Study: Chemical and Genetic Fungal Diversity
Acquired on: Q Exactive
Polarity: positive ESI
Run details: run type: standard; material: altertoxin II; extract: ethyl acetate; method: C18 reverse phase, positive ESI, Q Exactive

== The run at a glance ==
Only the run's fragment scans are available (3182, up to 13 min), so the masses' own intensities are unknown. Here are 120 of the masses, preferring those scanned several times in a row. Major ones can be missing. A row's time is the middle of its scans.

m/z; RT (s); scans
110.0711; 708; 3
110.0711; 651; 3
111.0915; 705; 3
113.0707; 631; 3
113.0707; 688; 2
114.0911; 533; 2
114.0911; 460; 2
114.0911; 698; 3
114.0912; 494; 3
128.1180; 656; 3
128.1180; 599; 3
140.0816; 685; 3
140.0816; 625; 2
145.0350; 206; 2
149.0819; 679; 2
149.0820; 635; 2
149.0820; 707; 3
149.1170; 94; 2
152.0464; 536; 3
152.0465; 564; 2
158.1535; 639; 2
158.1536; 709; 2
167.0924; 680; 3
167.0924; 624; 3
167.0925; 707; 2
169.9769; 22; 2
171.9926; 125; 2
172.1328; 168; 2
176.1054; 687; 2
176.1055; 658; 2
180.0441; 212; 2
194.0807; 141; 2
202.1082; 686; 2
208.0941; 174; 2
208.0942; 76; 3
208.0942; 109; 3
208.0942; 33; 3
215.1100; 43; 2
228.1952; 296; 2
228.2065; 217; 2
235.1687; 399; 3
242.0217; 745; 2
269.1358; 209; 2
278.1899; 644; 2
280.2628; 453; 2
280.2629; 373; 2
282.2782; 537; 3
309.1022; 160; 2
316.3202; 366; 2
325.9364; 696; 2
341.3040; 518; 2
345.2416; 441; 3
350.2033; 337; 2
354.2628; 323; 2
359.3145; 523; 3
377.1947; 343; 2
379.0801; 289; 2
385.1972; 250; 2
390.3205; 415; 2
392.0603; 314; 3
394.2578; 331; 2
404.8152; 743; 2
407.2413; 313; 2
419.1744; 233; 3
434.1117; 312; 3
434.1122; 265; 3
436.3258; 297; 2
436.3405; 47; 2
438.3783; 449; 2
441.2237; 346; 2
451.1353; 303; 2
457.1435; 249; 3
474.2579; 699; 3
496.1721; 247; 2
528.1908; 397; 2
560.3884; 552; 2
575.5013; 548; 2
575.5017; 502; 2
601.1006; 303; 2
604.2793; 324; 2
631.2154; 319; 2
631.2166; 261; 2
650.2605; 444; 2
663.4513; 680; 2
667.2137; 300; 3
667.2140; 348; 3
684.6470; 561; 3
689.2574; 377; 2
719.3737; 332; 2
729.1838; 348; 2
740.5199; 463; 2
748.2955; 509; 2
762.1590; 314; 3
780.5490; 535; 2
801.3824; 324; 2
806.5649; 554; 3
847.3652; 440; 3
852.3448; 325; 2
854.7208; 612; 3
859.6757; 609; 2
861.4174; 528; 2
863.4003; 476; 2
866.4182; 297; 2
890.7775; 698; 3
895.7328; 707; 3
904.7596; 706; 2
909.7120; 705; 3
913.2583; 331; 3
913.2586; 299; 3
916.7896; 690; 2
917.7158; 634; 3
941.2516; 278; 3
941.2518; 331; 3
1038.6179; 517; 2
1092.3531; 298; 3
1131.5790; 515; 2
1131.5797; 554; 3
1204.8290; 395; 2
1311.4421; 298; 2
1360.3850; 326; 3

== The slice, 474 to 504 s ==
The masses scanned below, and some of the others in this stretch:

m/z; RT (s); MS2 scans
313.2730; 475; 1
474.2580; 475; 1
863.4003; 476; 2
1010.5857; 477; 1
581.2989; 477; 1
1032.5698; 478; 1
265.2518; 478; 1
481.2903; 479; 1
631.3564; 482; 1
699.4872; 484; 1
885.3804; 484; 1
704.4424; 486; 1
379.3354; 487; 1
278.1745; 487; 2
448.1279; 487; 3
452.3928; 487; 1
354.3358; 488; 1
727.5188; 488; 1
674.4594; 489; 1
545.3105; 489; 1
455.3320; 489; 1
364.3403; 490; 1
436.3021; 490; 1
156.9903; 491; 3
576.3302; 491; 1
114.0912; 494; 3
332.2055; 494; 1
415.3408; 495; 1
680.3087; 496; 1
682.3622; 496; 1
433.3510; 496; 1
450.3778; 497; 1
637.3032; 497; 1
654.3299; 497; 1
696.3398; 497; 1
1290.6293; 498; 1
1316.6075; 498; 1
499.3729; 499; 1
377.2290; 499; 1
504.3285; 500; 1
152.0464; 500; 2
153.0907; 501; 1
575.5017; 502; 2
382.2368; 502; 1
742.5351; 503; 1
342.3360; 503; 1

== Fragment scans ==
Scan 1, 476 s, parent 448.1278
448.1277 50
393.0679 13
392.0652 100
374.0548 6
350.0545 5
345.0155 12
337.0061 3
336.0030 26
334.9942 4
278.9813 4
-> Reads as metal adduct ion.

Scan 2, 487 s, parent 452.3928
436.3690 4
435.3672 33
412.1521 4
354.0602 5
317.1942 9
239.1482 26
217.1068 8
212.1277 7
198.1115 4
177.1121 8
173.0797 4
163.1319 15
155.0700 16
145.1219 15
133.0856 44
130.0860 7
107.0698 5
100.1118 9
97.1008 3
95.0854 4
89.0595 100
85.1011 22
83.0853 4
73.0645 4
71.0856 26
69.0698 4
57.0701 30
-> [M+NH4]+ of C24H50O6; a weak lead is CCCCCCCCCCCCCCOCCOCCOCCOCCOCCO or something close to it.
Peaks:
  435.3672 C24H51O6+ (loss of NH3)
  239.1482 C10H23O6+
  163.1319 C8H19O3+
  155.0700 C8H11O3+
  145.1219 C8H17O2+
  107.0698 C4H11O3+
  95.0854 C7H11+
  85.1011 C6H13+
  83.0853 C6H11+
  73.0645 C4H9O+
  71.0856 C5H11+
  69.0698 C5H9+
  57.0701 C4H9+

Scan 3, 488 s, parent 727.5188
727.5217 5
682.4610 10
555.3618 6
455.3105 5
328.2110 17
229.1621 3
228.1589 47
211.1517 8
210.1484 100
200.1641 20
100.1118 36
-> Tentative composition C38H71N4O9+.
Peaks:
  727.5217 C38H71N4O9+ precursor
  682.4610 C36H64N3O9+ (loss of C2H7N)
  555.3618 C29H51N2O8+
  455.3105 C24H43N2O6+
  328.2110 C17H30NO5+
  228.1589 C12H22NO3+
  210.1484 C12H20NO2+
  200.1641 C11H22NO2+
  100.1118 C6H14N+

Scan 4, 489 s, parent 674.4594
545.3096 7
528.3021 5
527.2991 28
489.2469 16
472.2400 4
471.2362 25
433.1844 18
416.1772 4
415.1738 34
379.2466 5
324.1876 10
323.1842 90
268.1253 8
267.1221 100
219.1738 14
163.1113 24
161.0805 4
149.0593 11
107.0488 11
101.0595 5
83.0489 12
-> Likely CC(C)(C)c1cc(CCC(=O)OCC(CO)(CO)COC(=O)CCc2cc(C(C)(C)C)c(O)c(C(C)(C)C)c2)cc(C(C)(C)C)c1O (C39H60O8, [M+NH4]+).
Structure candidates for C39H60O8 [M+NH4]+, most likely first:
  CC(C)(C)c1cc(CCC(=O)OCC(CO)(CO)COC(=O)CCc2cc(C(C)(C)C)c(O)c(C(C)(C)C)c2)cc(C(C)(C)C)c1O: 77%
  not listed: 23%
Peaks:
  545.3096 C31H45O8+
  489.2469 C27H37O8+
  433.1844 C23H29O8+
  379.2466 C22H35O5+
  323.1842 C18H27O5+
  267.1221 C14H19O5+
  219.1738 C15H23O+ (*Cc1cc(C(C)(C)C)c(O)c(C(C)(C)C)c1)
  163.1113 C11H15O+
  161.0805 C7H13O4+
  149.0593 C9H9O2+
  107.0488 C7H7O+ hydroxybenzyl
  101.0595 C5H9O2+
  83.0489 C5H7O+

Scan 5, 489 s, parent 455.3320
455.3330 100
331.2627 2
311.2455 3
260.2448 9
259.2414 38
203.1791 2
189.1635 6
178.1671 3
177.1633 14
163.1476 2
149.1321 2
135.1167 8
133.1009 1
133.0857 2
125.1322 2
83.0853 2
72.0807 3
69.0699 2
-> Low-mass fragments fit 163.1476 C12H19+, 135.1167 C10H15+, 133.0857 C6H13O3+, 125.1322 C9H17+, 72.0807 C4H10N+.

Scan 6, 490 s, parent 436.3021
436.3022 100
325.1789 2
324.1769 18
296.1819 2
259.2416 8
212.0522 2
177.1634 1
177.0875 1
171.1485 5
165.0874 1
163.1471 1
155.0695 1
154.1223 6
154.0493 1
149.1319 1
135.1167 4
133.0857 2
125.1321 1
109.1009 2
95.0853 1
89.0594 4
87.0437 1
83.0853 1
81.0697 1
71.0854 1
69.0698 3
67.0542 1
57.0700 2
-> Tentative composition C23H43NNaO5+. This ion alone may not settle the call.
Peaks:
  436.3022 C23H43NNaO5+ precursor
  324.1769 C15H27NNaO5+
  296.1819 C14H27NNaO4+
  259.2416 C19H31+
  212.0522 C7H11NNaO5+
  177.1634 C13H21+
  155.0695 C8H11O3+
  154.1223 C9H16NO+
  154.0493 C7H8NO3+
  135.1167 C10H15+
  125.1321 C9H17+
  109.1009 C8H13+
  95.0853 C7H11+
  87.0437 C4H7O2+
  71.0854 C5H11+
  69.0698 C5H9+
  57.0700 C4H9+

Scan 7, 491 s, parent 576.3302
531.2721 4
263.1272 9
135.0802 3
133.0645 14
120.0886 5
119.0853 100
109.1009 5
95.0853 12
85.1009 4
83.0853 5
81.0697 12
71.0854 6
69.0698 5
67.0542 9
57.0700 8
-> Candidate ion formulas, none certain: C35H46NO6+, score 0.73. Assuming C35H46NO6+: assigned ions: 263.1272 C15H19O4+, 133.0645 C9H9O+, 119.0853 C9H11+, 109.1009 C8H13+, 95.0853 C7H11+, 83.0853 C6H11+, 81.0697 C6H9+, 71.0854 C5H11+, 69.0698 C5H9+, 67.0542 C5H7+, 57.0700 C4H9+.

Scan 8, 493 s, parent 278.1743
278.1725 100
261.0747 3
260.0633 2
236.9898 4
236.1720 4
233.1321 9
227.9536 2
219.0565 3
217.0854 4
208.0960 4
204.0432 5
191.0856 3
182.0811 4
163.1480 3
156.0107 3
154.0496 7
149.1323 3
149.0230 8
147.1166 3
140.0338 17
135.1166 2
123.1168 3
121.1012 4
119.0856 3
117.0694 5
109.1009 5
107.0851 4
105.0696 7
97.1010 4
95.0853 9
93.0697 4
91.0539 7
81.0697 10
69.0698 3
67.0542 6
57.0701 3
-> Neutral losses: C5H7NO3 to 149.1323. Candidate ion formulas, none certain: C16H24NO3+, score 0.57. If right, neutral C16H23NO3, [M+H]+. Assuming C16H24NO3+: peaks explained: 208.0960 C11H14NO3+, 182.0811 C9H12NO3+, 163.1480 C12H19+, 154.0496 C7H8NO3+, 149.1323 C11H17+, 149.0230 C8H5O3+, 147.1166 C11H15+, 140.0338 C6H6NO3+, 135.1166 C10H15+, 123.1168 C9H15+, 121.1012 C9H13+, 119.0856 C9H11+, 117.0694 C9H9+, 109.1009 C8H13+, 107.0851 C8H11+, 105.0696 C8H9+, 97.1010 C7H13+, 95.0853 C7H11+, 93.0697 C7H9+, 91.0539 C7H7+, 81.0697 C6H9+, 69.0698 C5H9+, 67.0542 C5H7+, 57.0701 C4H9+.

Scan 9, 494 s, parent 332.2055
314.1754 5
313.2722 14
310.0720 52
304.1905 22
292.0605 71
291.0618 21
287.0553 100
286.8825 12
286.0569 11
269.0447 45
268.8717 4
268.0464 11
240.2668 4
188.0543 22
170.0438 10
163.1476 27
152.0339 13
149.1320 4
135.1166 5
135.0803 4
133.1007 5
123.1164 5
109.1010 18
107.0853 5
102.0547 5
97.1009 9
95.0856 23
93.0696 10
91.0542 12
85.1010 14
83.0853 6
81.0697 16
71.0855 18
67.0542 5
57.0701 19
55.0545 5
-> Low-mass fragments fit 163.1476 C12H19+, 135.1166 C10H15+, 133.1007 C10H13+, 123.1164 C9H15+, 109.1010 C8H13+, 102.0547 C4H8NO2+, 97.1009 C7H13+, 95.0856 C7H11+, 93.0696 C7H9+, 91.0542 C7H7+, 85.1010 C6H13+, 83.0853 C6H11+, 81.0697 C6H9+, 71.0855 C5H11+, 67.0542 C5H7+, 57.0701 C4H9+.

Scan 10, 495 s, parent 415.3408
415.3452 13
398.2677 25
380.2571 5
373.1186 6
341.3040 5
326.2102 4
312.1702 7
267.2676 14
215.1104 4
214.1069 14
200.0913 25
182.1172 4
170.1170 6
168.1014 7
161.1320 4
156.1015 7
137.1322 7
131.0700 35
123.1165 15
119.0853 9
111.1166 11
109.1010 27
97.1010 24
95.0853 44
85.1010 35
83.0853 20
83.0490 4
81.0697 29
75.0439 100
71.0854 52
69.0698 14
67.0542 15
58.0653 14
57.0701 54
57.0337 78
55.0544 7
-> Likely formula C24H46O5 ([M+H]+, ion C24H47O5+).
Structure candidates for C24H48O6 [M+H-H2O]+, most likely first:
  3-(2,3-Dihydroxypropoxy)-2-hydroxypropyl stearate, CCCCCCCCCCCCCCCCCC(=O)OCC(O)COCC(O)CO: 11%
  [2-(2,3-dihydroxypropoxy)-3-hydroxypropyl] octadecanoate, CCCCCCCCCCCCCCCCCC(=O)OCC(CO)OCC(O)CO: 3%
  not listed: 86%
Peaks:
  415.3452 C24H47O5+ precursor
  341.3040 C21H41O3+ (loss of C3H6O2)
  267.2676 C18H35O+
  137.1322 C10H17+
  131.0700 C6H11O3+
  123.1165 C9H15+
  119.0853 C9H11+
  111.1166 C8H15+
  109.1010 C8H13+
  97.1010 C7H13+
  95.0853 C7H11+
  85.1010 C6H13+
  83.0853 C6H11+
  83.0490 C5H7O+
  81.0697 C6H9+
  75.0439 C3H7O2+
  71.0854 C5H11+
  69.0698 C5H9+
  67.0542 C5H7+
  57.0701 C4H9+
  57.0337 C3H5O+
  55.0544 C4H7+

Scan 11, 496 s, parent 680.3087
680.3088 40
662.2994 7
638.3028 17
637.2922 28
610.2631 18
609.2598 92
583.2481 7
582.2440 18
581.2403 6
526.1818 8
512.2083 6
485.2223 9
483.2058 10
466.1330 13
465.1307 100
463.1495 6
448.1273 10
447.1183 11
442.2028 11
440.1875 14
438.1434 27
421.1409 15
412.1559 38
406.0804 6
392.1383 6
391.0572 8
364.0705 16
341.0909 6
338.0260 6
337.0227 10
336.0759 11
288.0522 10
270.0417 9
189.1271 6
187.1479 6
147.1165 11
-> Low-mass fragments fit 147.1165 C11H15+.

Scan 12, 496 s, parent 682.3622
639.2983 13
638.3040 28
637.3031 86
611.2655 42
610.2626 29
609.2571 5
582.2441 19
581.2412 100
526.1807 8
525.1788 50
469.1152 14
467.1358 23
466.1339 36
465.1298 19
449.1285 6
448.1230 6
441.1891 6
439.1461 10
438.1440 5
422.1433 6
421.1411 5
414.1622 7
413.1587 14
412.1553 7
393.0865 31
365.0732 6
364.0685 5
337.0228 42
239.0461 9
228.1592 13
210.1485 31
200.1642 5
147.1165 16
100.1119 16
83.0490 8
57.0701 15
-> Neutral losses: C2H7N to 637.3031. Low-mass fragments fit 147.1165 C11H15+, 100.1119 C6H14N+, 83.0490 C5H7O+, 57.0701 C4H9+.

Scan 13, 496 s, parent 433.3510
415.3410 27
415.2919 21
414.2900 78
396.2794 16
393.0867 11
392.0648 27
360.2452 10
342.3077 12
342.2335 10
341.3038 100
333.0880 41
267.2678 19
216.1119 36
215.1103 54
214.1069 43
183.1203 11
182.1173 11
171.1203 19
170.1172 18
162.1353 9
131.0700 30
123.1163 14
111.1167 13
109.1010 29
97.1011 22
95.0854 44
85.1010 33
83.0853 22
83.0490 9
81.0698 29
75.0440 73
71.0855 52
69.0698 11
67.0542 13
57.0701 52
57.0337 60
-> [M+H]+ of C24H48O6; a weak lead is 3-(2,3-Dihydroxypropoxy)-2-hydroxypropyl stearate, CCCCCCCCCCCCCCCCCC(=O)OCC(O)COCC(O)CO or something close to it.
Peaks:
  415.3410 C24H47O5+ (loss of H2O)
  341.3038 C21H41O3+ (loss of C3H8O3)
  267.2678 C18H35O+
  131.0700 C6H11O3+
  123.1163 C9H15+
  111.1167 C8H15+
  109.1010 C8H13+
  97.1011 C7H13+
  95.0854 C7H11+
  85.1010 C6H13+
  83.0853 C6H11+
  83.0490 C5H7O+
  81.0698 C6H9+
  75.0440 C3H7O2+
  71.0855 C5H11+
  69.0698 C5H9+
  67.0542 C5H7+
  57.0701 C4H9+
  57.0337 C3H5O+

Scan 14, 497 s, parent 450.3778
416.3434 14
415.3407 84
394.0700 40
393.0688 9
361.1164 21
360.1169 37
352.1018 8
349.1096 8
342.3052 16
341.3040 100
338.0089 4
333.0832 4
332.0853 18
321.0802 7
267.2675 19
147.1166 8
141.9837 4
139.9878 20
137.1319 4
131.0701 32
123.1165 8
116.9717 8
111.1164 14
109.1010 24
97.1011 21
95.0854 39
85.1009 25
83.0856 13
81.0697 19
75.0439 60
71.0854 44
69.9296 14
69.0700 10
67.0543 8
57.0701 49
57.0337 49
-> Appears at about the same time as scan 13, and together they fit one molecule, C24H48O6, as [M+H]+ there and [M+NH4]+ here. [M+NH4]+ of C24H48O6; a weak lead is 3-(2,3-Dihydroxypropoxy)-2-hydroxypropyl stearate, CCCCCCCCCCCCCCCCCC(=O)OCC(O)COCC(O)CO or something close to it.
Peaks:
  415.3407 C24H47O5+ (loss of H2O + NH3)
  341.3040 C21H41O3+
  147.1166 C11H15+
  137.1319 C10H17+
  131.0701 C6H11O3+
  123.1165 C9H15+
  111.1164 C8H15+
  109.1010 C8H13+
  97.1011 C7H13+
  95.0854 C7H11+
  85.1009 C6H13+
  83.0856 C6H11+
  81.0697 C6H9+
  75.0439 C3H7O2+
  71.0854 C5H11+
  69.0700 C5H9+
  67.0543 C5H7+
  57.0701 C4H9+
  57.0337 C3H5O+

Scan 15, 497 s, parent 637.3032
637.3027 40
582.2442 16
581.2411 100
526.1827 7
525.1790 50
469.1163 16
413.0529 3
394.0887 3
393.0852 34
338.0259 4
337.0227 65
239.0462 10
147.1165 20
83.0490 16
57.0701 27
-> Tentative composition C33H51O8P2+.
Structure candidates for C33H50O8P2 [M+H]+, most likely first:
  CC(C)(C)c1ccc(OP2(=O)OCC3(CO2)COP(=O)(Oc2ccc(C(C)(C)C)cc2C(C)(C)C)OC3)c(C(C)(C)C)c1: 47%
  not listed: 53%
Peaks:
  637.3027 C33H51O8P2+ precursor
  581.2411 C29H43O8P2+ (loss of C4H8)
  525.1790 C25H35O8P2+
  469.1163 C21H27O8P2+
  393.0852 C15H23O8P2+
  337.0227 C11H15O8P2+
  239.0462 C11H12O4P+
  147.1165 C11H15+
  83.0490 C5H7O+
  57.0701 C4H9+

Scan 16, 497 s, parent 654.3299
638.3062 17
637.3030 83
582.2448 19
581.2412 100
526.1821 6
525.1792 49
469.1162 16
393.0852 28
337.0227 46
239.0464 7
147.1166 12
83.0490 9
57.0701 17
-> Tentatively CC(C)(C)c1ccc(OP2(=O)OCC3(CO2)COP(=O)(Oc2ccc(C(C)(C)C)cc2C(C)(C)C)OC3)c(C(C)(C)C)c1 (C33H50O8P2, [M+NH4]+).
Structure candidates for C33H50O8P2 [M+NH4]+, most likely first:
  CC(C)(C)c1ccc(OP2(=O)OCC3(CO2)COP(=O)(Oc2ccc(C(C)(C)C)cc2C(C)(C)C)OC3)c(C(C)(C)C)c1: 65%
  not listed: 35%
Peaks:
  637.3030 C33H51O8P2+ (loss of NH3)
  581.2412 C29H43O8P2+ (loss of C4H11N)
  525.1792 C25H35O8P2+
  469.1162 C21H27O8P2+
  393.0852 C15H23O8P2+
  337.0227 C11H15O8P2+
  239.0464 C11H12O4P+
  147.1166 C11H15+
  83.0490 C5H7O+
  57.0701 C4H9+

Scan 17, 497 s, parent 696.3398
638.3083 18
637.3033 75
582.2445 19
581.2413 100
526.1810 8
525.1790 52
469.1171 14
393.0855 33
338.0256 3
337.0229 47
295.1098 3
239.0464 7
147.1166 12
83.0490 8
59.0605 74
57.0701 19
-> Low-mass fragments fit 147.1166 C11H15+, 83.0490 C5H7O+, 59.0605 C2H7N2+, 57.0701 C4H9+.

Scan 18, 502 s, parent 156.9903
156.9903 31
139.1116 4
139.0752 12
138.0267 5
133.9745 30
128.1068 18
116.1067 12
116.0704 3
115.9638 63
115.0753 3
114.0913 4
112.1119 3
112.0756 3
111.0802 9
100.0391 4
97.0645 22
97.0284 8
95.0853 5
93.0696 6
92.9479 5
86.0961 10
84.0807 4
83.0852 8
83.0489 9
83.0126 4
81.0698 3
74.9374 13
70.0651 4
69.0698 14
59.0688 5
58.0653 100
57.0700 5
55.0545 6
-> No confident match or formula.

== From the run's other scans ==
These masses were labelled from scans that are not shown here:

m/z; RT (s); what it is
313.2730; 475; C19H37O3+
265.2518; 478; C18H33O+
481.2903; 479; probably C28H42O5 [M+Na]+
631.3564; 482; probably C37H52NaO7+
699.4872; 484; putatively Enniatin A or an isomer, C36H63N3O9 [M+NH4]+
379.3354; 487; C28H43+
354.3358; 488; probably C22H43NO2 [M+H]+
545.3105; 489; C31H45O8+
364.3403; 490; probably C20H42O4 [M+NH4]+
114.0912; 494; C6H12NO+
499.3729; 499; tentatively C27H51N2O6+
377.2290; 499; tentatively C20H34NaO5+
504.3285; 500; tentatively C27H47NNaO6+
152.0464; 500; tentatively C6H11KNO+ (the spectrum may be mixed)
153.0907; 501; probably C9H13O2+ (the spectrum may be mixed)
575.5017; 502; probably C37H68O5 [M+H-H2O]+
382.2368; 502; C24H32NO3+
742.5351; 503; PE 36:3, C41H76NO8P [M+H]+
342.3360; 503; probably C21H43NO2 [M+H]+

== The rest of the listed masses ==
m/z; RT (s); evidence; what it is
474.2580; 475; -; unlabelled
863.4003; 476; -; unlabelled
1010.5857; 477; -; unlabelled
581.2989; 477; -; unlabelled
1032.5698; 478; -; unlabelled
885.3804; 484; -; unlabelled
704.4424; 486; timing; probably [M+Na]+ of the molecule that gives 699.4872 (putatively Enniatin A or an isomer)
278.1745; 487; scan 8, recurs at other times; unlabelled (perhaps background, or a peak's tail)
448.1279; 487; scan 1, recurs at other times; probably a metal adduct ion (perhaps background, or a peak's tail)
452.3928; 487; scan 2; tentatively CCCCCCCCCCCCCCOCCOCCOCCOCCOCCO or an isomer, C24H50O6 [M+NH4]+, usually a lab contaminant
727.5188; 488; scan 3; tentatively C38H71N4O9+
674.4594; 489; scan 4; likely CC(C)(C)c1cc(CCC(=O)OCC(CO)(CO)COC(=O)CCc2cc(C(C)(C)C)c(O)c(C(C)(C)C)c2)cc(C(C)(C)C)c1O, C39H60O8 [M+NH4]+, usually a lab contaminant
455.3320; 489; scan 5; unlabelled
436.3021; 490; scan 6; tentatively C23H43NNaO5+
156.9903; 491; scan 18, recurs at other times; unlabelled (perhaps background, or a peak's tail)
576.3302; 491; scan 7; unlabelled
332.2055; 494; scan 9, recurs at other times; unlabelled (perhaps background, or a peak's tail)
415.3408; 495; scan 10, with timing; probably [M+H-H2O]+ of the molecule that gives 433.3510 (C24H48O6), usually a lab contaminant
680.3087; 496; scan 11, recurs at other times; unlabelled (perhaps background, or a peak's tail)
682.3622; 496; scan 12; unlabelled
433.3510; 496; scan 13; tentatively 3-(2,3-Dihydroxypropoxy)-2-hydroxypropyl stearate or an isomer, C24H48O6 [M+H]+, usually a lab contaminant
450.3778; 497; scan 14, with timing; probably [M+NH4]+ of the molecule that gives 433.3510 (C24H48O6), usually a lab contaminant
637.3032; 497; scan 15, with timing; probably [M+H]+ of the molecule that gives 654.3299 (C33H50O8P2), usually a lab contaminant
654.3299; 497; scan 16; tentatively CC(C)(C)c1ccc(OP2(=O)OCC3(CO2)COP(=O)(Oc2ccc(C(C)(C)C)cc2C(C)(C)C)OC3)c(C(C)(C)C)c1, C33H50O8P2 [M+NH4]+, usually a lab contaminant
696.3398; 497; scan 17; unlabelled
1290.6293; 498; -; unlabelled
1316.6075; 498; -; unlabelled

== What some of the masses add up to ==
- At 484 s, 2 masses probably come from one molecule, putatively Enniatin A or an isomer (C36H63N3O9): 699.4872 [M+NH4]+ and 704.4424 [M+Na]+.
- At 496 s, 3 masses probably come from one molecule, tentatively 3-(2,3-Dihydroxypropoxy)-2-hydroxypropyl stearate or an isomer (C24H48O6), usually a lab contaminant: 433.3510 [M+H]+, 450.3778 [M+NH4]+ and 415.3408 [M+H-H2O]+.
- At 497 s, 2 masses probably come from one molecule, tentatively CC(C)(C)c1ccc(OP2(=O)OCC3(CO2)COP(=O)(Oc2ccc(C(C)(C)C)cc2C(C)(C)C)OC3)c(C(C)(C)C)c1 (C33H50O8P2), usually a lab contaminant: 654.3299 [M+NH4]+ and 637.3032 [M+H]+.